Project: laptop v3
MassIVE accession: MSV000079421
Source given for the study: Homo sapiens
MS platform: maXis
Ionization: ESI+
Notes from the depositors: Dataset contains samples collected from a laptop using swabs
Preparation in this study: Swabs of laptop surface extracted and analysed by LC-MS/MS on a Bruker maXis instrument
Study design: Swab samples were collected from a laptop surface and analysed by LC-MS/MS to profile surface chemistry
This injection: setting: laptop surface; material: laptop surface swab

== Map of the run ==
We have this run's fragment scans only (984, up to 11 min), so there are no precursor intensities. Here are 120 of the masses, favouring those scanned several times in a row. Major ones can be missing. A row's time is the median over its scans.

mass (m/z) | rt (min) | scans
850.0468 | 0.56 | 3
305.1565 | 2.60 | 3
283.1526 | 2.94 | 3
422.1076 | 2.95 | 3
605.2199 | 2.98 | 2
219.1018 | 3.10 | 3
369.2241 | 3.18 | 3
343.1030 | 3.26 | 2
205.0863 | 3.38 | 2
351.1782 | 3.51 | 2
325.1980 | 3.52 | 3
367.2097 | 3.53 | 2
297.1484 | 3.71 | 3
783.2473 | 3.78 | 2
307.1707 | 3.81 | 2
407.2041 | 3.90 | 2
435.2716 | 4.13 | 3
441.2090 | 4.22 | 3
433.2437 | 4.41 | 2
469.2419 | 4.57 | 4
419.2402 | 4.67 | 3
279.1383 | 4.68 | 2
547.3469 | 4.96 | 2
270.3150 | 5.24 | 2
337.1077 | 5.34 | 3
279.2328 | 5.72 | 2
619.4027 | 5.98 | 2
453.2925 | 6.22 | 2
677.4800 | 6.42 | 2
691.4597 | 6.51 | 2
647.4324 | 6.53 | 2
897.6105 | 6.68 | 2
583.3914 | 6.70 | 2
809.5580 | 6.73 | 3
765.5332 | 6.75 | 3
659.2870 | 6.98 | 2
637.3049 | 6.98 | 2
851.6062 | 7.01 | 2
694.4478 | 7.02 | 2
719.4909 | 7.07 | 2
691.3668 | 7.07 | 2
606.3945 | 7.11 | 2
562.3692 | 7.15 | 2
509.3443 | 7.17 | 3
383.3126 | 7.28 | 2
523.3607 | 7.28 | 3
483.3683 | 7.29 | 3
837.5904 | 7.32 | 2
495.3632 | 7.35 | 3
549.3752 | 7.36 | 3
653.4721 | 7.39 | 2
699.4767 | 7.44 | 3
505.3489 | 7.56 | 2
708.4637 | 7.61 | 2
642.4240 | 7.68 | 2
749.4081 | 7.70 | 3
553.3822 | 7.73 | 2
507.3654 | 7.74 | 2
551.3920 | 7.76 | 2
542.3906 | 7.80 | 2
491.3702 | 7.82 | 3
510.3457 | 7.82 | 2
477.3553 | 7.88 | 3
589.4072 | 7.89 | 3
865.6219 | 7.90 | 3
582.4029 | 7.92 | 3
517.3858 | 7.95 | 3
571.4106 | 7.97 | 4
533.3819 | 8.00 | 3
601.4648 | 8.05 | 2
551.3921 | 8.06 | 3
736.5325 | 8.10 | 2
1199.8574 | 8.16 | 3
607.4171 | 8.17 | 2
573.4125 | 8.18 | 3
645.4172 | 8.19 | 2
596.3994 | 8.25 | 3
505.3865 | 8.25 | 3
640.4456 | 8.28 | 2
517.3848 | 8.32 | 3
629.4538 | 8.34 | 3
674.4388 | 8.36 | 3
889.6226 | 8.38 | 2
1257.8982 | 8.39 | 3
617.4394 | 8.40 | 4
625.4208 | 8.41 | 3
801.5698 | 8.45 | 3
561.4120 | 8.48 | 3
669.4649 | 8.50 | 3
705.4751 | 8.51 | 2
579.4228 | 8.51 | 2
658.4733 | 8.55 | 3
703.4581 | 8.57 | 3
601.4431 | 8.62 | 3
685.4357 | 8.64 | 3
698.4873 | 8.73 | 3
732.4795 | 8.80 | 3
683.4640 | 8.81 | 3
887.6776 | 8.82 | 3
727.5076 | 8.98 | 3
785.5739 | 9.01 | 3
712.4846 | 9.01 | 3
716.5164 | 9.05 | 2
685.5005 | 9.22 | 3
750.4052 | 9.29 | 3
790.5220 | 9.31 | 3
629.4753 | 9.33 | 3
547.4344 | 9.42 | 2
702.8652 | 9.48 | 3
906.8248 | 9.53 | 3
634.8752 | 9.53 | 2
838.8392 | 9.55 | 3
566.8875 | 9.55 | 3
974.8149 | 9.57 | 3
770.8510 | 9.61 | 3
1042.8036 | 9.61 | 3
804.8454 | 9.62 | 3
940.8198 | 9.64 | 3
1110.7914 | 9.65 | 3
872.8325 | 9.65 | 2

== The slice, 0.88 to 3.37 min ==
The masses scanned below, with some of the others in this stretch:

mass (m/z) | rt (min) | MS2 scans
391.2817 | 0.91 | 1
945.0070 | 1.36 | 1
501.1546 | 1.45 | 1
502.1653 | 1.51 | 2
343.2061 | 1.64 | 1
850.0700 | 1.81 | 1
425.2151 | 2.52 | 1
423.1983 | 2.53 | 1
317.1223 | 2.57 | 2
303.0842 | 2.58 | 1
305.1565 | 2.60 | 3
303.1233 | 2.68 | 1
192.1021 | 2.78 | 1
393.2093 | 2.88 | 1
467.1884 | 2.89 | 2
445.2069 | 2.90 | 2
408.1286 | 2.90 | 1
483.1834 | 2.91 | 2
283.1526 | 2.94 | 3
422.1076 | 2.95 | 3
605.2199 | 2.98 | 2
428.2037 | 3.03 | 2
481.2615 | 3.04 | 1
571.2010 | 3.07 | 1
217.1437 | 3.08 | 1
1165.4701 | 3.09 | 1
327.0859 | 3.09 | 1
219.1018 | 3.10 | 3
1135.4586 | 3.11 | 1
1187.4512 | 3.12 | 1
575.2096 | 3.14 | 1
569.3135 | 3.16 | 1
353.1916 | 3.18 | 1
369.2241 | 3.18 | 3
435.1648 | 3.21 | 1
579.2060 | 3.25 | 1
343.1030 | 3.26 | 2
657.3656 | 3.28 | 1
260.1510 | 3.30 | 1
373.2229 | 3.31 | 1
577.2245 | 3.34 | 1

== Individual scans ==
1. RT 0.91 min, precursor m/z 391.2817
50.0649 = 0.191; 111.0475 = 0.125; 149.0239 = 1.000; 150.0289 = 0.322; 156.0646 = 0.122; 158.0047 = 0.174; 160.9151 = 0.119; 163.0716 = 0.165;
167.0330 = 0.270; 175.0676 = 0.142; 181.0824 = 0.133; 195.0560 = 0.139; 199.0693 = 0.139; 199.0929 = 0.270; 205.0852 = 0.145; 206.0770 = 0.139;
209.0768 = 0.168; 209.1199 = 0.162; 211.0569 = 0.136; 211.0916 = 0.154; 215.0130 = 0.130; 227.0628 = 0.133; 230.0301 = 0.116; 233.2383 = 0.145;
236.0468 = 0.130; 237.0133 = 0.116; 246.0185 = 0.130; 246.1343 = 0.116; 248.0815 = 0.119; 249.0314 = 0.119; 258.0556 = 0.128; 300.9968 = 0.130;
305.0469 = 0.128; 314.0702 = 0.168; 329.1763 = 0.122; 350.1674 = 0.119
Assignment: Tentative composition C22H40NaO4+. Much of the strong signal is not assigned to this ion.

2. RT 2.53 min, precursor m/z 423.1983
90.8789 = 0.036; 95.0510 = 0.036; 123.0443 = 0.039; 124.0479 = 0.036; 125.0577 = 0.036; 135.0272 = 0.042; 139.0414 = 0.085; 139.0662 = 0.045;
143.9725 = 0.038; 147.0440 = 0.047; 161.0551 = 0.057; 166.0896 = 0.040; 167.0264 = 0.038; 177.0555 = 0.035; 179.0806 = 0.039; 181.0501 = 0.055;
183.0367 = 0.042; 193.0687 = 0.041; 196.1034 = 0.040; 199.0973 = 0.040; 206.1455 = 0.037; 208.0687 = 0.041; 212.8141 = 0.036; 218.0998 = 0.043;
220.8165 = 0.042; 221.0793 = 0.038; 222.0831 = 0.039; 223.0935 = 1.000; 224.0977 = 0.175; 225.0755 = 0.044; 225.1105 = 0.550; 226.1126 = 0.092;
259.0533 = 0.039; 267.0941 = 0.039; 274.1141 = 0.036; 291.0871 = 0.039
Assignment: Tentative composition C20H32NaO8+. Confidence 0.83.
Peak formulas, by exact mass:
225.1105 C10H18NaO4+
225.0755 C11H13O5+
223.0935 C10H16NaO4+
199.0973 C10H15O4+
181.0501 C9H9O4+
147.0440 C9H7O2+

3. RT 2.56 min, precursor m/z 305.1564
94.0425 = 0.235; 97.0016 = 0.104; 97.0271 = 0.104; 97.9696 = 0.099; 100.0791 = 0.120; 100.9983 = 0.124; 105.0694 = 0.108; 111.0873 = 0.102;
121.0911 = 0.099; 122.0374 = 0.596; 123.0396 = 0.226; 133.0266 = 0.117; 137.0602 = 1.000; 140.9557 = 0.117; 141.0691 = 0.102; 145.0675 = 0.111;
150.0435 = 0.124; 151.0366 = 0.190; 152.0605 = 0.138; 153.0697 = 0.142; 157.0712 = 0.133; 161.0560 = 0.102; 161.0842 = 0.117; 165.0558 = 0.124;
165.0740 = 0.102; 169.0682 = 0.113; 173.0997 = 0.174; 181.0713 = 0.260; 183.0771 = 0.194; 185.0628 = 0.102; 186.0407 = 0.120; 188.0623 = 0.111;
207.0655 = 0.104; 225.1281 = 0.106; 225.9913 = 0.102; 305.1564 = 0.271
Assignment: Small ions: 141.0691 C11H9+, 105.0694 C8H9+. No confident formula. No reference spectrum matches.

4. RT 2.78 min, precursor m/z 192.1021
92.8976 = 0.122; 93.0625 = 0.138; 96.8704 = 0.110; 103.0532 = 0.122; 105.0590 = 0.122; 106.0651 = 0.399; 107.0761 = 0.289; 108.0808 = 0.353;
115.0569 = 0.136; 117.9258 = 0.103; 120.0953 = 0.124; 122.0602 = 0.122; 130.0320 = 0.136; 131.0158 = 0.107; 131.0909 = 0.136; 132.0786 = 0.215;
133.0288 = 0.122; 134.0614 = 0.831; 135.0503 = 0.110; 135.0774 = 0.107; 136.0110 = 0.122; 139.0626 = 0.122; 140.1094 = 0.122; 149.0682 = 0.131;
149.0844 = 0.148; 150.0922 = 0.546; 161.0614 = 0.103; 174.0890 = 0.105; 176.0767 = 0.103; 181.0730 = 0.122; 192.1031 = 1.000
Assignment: Ion formula C11H14NO2+; adduct and structure open.

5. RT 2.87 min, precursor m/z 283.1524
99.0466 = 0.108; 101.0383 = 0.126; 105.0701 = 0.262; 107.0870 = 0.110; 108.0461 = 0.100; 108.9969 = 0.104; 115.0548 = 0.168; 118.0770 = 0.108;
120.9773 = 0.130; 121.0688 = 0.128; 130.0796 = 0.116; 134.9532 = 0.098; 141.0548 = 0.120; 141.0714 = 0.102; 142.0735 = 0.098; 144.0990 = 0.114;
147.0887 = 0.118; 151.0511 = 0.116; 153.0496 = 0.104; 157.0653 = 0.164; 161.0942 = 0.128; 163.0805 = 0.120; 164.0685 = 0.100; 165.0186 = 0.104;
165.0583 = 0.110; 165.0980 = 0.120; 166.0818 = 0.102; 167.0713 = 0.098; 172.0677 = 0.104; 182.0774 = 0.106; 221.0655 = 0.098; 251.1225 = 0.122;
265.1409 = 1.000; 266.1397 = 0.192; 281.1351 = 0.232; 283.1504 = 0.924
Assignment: Neutral losses: H2O to 265.1409. Small ions: 141.0548 C7H9O3+, 115.0548 C9H7+, 105.0701 C8H9+, 101.0383 C8H5+. No confident formula. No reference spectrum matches.

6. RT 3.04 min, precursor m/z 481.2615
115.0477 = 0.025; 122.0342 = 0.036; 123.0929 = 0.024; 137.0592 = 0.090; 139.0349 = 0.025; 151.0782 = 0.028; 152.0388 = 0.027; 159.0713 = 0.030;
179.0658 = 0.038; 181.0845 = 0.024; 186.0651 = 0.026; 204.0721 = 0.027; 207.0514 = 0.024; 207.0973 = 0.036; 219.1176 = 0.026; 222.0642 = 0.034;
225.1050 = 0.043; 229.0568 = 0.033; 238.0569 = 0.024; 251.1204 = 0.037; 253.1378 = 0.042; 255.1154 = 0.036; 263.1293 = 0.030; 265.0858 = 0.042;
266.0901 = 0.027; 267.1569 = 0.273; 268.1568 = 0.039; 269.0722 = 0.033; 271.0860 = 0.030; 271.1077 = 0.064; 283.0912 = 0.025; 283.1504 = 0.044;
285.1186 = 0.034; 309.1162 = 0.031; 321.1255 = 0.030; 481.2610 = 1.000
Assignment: Small ions: 122.0342 C5H4N3O+. No confident formula. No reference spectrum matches.

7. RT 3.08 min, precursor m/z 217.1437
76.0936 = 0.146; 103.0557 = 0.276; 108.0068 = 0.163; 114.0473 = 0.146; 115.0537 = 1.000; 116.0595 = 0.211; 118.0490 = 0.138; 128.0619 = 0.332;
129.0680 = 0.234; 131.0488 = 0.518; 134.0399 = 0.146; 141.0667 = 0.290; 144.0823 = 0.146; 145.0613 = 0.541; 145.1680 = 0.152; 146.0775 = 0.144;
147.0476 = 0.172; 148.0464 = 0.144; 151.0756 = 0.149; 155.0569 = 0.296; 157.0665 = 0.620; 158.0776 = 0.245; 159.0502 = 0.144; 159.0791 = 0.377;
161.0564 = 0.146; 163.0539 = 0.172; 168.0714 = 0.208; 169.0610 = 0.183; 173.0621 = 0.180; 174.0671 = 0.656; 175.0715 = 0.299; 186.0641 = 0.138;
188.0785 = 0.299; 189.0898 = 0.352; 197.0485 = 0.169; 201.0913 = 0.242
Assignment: No confident formula. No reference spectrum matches.

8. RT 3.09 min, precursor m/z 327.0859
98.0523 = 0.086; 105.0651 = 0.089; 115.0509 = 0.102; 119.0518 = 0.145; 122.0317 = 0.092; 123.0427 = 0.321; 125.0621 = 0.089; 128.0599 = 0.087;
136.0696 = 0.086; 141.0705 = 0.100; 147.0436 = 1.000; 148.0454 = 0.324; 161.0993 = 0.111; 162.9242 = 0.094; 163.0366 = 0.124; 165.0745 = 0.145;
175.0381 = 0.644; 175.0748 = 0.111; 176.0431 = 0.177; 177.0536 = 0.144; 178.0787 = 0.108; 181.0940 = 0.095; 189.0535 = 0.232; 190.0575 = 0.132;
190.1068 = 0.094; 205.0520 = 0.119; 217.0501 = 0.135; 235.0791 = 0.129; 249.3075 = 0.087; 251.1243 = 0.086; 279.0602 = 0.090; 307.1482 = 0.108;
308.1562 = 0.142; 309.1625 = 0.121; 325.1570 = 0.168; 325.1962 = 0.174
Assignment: Ion formula C18H15O6+; adduct and structure open.

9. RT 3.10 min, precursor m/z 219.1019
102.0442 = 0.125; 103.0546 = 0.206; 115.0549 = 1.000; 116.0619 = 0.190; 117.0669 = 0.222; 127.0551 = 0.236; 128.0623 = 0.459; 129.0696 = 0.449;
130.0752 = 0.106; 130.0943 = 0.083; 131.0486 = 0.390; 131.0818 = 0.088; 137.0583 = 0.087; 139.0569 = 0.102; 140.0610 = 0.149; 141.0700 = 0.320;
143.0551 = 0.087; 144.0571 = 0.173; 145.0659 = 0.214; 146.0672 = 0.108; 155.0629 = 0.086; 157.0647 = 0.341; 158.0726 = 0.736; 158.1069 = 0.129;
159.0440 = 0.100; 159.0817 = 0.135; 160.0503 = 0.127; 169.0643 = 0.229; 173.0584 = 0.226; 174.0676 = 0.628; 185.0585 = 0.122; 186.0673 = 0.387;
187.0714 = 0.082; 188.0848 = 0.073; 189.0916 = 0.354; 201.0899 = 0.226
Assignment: Ion formula C13H15O3+; adduct and structure open. Confidence 1.00.
Peak formulas, by exact mass:
201.0899 C13H13O2+
189.0916 C12H13O2+
186.0673 C12H10O2+•
185.0585 C12H9O2+
174.0676 C11H10O2+•
169.0643 C12H9O+
159.0440 C10H7O2+
158.0726 C11H10O+•
157.0647 C11H9O+
144.0571 C10H8O+•
141.0700 C11H9+
140.0610 C11H8+•
131.0486 C9H7O+
129.0696 C10H9+
128.0623 C10H8+•
127.0551 C10H7+
116.0619 C9H8+•
115.0549 C9H7+
103.0546 C8H7+

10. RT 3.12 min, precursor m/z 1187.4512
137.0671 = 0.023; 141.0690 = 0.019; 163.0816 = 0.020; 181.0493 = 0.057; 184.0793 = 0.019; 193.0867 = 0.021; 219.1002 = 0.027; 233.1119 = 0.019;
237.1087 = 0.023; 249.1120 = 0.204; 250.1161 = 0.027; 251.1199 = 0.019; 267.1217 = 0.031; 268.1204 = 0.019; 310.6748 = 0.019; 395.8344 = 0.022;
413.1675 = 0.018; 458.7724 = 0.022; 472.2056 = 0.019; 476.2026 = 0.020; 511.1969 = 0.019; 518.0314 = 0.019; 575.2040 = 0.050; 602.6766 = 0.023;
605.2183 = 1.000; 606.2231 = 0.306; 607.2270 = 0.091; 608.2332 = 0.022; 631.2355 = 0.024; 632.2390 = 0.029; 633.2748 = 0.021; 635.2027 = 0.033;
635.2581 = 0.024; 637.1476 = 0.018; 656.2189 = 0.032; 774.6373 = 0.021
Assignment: Ion formula C56H76NaO26+; adduct and structure open. Much of the strong signal is not assigned to this ion.

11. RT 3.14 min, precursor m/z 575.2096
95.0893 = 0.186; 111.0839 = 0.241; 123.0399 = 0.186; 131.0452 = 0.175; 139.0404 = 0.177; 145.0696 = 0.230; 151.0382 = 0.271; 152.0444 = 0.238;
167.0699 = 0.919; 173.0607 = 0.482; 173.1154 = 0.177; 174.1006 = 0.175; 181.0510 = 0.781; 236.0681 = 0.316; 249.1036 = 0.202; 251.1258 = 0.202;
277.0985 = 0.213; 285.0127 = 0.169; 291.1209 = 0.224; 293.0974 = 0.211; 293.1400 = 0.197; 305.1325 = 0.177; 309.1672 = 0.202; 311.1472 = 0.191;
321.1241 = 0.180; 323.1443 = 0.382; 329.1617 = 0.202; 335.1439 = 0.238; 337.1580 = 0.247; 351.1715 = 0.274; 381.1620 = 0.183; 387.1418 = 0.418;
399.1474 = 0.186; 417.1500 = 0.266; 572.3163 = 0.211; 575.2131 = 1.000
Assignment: Tentative composition C27H36NaO12+. Confidence 0.73.
Peak formulas, by exact mass:
575.2131 precursor
417.1500 C20H26NaO8+
337.1580 C25H21O+
309.1672 C15H26NaO5+
305.1325 C24H17+
293.1400 C16H21O5+
293.0974 C22H13O+
251.1258 C12H20NaO4+
236.0681 C12H12O5+•
173.0607 C11H9O2+
167.0699 C9H11O3+
151.0382 C8H7O3+

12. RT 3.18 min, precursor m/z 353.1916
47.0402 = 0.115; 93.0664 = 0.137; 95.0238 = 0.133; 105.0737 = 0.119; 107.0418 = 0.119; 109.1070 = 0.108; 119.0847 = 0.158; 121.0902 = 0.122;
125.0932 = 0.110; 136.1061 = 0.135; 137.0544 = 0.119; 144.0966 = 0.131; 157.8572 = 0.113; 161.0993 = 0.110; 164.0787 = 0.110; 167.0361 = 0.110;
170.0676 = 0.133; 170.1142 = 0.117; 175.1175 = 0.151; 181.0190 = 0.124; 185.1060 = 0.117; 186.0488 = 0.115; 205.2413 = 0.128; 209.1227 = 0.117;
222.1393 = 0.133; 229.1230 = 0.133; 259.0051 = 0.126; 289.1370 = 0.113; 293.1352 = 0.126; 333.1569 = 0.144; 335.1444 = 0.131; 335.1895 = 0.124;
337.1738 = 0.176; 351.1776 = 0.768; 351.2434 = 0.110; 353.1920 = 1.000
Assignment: Small ions: 119.0847 C9H11+, 95.0238 C4H3N2O+. No confident formula. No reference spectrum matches.

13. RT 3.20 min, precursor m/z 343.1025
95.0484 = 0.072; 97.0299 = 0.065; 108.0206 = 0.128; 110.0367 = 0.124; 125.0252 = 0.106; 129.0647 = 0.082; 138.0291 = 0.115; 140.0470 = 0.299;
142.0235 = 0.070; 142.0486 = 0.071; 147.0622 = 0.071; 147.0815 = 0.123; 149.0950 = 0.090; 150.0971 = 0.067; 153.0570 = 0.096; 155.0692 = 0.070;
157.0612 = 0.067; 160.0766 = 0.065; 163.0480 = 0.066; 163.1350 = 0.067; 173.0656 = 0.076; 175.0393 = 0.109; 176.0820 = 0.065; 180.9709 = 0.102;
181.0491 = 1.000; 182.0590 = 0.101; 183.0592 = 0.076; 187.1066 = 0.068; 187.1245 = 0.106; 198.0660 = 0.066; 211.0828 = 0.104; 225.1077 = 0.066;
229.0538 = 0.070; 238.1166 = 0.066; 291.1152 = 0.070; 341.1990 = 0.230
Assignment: Tentative composition C15H19O9+. Confidence 0.86.
Peak formulas, by exact mass:
229.0538 C6H13O9+
181.0491 C9H9O4+
175.0393 C10H7O3+
155.0692 C8H11O3+
140.0470 C7H8O3+•
110.0367 C6H6O2+•
108.0206 C6H4O2+•
95.0484 C6H7O+

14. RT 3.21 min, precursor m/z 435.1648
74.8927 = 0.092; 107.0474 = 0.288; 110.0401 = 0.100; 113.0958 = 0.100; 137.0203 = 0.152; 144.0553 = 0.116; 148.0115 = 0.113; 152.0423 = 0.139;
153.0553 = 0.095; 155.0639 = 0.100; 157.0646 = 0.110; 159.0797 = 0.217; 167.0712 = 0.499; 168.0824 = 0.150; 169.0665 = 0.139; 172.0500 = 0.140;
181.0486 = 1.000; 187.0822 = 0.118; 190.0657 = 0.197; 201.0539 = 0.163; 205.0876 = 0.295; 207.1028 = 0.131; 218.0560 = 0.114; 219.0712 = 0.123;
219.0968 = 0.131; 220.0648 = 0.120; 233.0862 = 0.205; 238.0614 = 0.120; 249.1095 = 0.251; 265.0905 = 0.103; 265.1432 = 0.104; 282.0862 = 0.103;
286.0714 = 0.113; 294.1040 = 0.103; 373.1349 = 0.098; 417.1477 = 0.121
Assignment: Tentative composition C22H27O9+. A better scan would help confirm this.

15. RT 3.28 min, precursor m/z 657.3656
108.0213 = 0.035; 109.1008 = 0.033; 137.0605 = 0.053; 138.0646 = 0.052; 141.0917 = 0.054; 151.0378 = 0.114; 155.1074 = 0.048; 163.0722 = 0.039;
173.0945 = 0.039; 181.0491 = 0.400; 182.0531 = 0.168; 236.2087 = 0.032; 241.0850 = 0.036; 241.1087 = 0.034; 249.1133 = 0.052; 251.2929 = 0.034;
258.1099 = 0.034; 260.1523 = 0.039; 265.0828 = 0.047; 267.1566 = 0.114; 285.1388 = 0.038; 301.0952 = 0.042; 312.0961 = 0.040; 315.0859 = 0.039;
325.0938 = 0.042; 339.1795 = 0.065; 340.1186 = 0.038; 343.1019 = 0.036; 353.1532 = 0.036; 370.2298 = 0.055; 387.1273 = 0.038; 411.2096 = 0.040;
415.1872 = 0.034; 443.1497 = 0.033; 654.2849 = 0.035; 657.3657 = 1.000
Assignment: Small ions: 155.1074 C9H15O2+, 141.0917 C8H13O2+, 137.0605 C8H9O2+, 109.1008 C8H13+. No confident formula. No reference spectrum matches.

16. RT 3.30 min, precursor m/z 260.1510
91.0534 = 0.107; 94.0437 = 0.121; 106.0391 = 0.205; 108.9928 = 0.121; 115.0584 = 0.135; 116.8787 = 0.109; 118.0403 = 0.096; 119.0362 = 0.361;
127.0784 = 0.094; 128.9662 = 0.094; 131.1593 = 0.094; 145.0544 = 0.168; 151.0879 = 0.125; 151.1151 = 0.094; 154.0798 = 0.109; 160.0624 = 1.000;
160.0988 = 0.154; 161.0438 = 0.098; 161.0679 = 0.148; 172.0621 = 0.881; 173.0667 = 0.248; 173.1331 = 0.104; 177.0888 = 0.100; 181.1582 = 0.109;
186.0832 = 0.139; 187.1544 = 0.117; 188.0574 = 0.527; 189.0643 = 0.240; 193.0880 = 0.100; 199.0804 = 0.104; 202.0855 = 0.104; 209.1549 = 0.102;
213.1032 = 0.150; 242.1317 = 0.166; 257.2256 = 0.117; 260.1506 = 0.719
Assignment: Likely 1,N6-Hydroxy-epoxyoctenal-adenine, CCCCCC(O)c1cnc2c3[nH]cnc3ncn12 (C13H17N5O, [M+H]+). Confidence 0.79.
Structure candidates for C13H17N5O [M+H]+, most likely first:
1,N6-Hydroxy-epoxyoctenal-adenine, CCCCCC(O)c1cnc2c3[nH]cnc3ncn12 (79%)
other (21%)
Peak formulas, by exact mass:
260.1506 precursor
202.0855 C10H10N4O+•
189.0643 C8H7N5O+•
188.0574 C8H6N5O+ from *C(O)c1cnc2c3[nH]cnc3ncn12
177.0888 C9H11N3O+•
172.0621 C8H6N5+
160.0988 C10H12N2+•
160.0624 C7H6N5+ from *c1cnc2c3[nH]cnc3ncn12
118.0403 C6H4N3+
106.0391 C5H4N3+
91.0534 C7H7+

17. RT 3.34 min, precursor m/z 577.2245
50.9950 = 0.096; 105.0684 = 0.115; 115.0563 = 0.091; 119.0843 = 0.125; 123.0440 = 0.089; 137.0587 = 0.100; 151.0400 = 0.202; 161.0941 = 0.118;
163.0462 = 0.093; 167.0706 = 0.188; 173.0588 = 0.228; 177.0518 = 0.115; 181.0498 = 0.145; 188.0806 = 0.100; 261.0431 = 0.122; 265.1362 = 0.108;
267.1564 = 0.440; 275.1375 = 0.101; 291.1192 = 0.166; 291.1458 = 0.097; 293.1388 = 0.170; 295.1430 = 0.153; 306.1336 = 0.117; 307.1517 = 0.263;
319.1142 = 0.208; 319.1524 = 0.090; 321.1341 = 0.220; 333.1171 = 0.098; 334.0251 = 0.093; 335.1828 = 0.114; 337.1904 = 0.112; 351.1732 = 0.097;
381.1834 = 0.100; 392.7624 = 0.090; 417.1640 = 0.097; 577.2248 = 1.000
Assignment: Tentative composition C27H38NaO12+. Confidence 0.58.
Structure candidates for C27H38O12 [M+Na]+, most likely first:
Ssioriside, COc1cc(CC(CO)C(COC2OCC(O)C(O)C2O)Cc2cc(OC)c(O)c(OC)c2)cc(OC)c1O (31%)
other (69%)
Peak formulas, by exact mass:
577.2248 precursor
335.1828 C17H28NaO5+
321.1341 C17H21O6+
319.1142 C15H20NaO6+
307.1517 C15H24NaO5+
293.1388 C16H21O5+
291.1192 C14H20NaO5+
267.1564 C13H24NaO4+
188.0806 C10H13NaO2+•
181.0498 C9H9O4+
177.0518 C8H10NaO3+
173.0588 C11H9O2+
167.0706 C9H11O3+
161.0941 C9H14NaO+
137.0587 C8H9O2+
123.0440 C7H7O2+

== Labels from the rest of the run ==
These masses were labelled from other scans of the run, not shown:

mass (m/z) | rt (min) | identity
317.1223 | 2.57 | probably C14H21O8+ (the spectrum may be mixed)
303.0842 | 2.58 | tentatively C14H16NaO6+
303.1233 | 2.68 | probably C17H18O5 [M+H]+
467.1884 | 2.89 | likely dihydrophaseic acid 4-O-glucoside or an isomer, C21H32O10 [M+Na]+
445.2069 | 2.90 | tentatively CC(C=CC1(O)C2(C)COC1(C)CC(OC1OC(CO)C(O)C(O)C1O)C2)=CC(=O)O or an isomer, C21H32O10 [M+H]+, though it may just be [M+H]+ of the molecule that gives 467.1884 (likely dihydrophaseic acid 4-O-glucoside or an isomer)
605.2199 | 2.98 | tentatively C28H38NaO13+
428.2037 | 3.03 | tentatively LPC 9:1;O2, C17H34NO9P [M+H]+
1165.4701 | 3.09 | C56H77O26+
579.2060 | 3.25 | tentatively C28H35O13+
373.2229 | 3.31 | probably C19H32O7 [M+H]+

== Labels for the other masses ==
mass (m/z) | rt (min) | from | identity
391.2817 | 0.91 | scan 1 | tentatively C22H40NaO4+ (the spectrum may be mixed)
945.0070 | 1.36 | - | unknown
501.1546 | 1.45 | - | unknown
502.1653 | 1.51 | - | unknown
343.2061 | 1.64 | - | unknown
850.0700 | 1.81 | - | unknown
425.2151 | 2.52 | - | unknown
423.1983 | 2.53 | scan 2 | tentatively C20H32NaO8+
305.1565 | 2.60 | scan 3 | unknown
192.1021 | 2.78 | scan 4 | probably C11H14NO2+
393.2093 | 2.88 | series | probably a PEG-type polymer or detergent, in a series with steps of C2H4O
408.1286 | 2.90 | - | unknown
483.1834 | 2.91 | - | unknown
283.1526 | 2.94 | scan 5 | unknown
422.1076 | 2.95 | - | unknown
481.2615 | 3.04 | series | probably a PEG-type polymer or detergent, in a series with steps of C2H4O
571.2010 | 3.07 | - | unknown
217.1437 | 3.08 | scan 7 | unknown
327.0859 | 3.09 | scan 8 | probably C18H15O6+
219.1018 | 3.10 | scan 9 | C13H15O3+
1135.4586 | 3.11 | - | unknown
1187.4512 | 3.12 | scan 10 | probably C56H76NaO26+ (the spectrum may be mixed)
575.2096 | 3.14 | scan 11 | tentatively C27H36NaO12+
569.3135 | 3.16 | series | probably a PEG-type polymer or detergent, in a series with steps of C2H4O
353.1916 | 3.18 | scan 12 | unknown
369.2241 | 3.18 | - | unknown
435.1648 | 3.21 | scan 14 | tentatively C22H27O9+
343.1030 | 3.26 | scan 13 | tentatively C15H19O9+
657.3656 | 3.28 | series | probably a PEG-type polymer or detergent, in a series with steps of C2H4O
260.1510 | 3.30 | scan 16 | likely 1,N6-Hydroxy-epoxyoctenal-adenine, C13H17N5O [M+H]+
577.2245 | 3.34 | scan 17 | tentatively C27H38NaO12+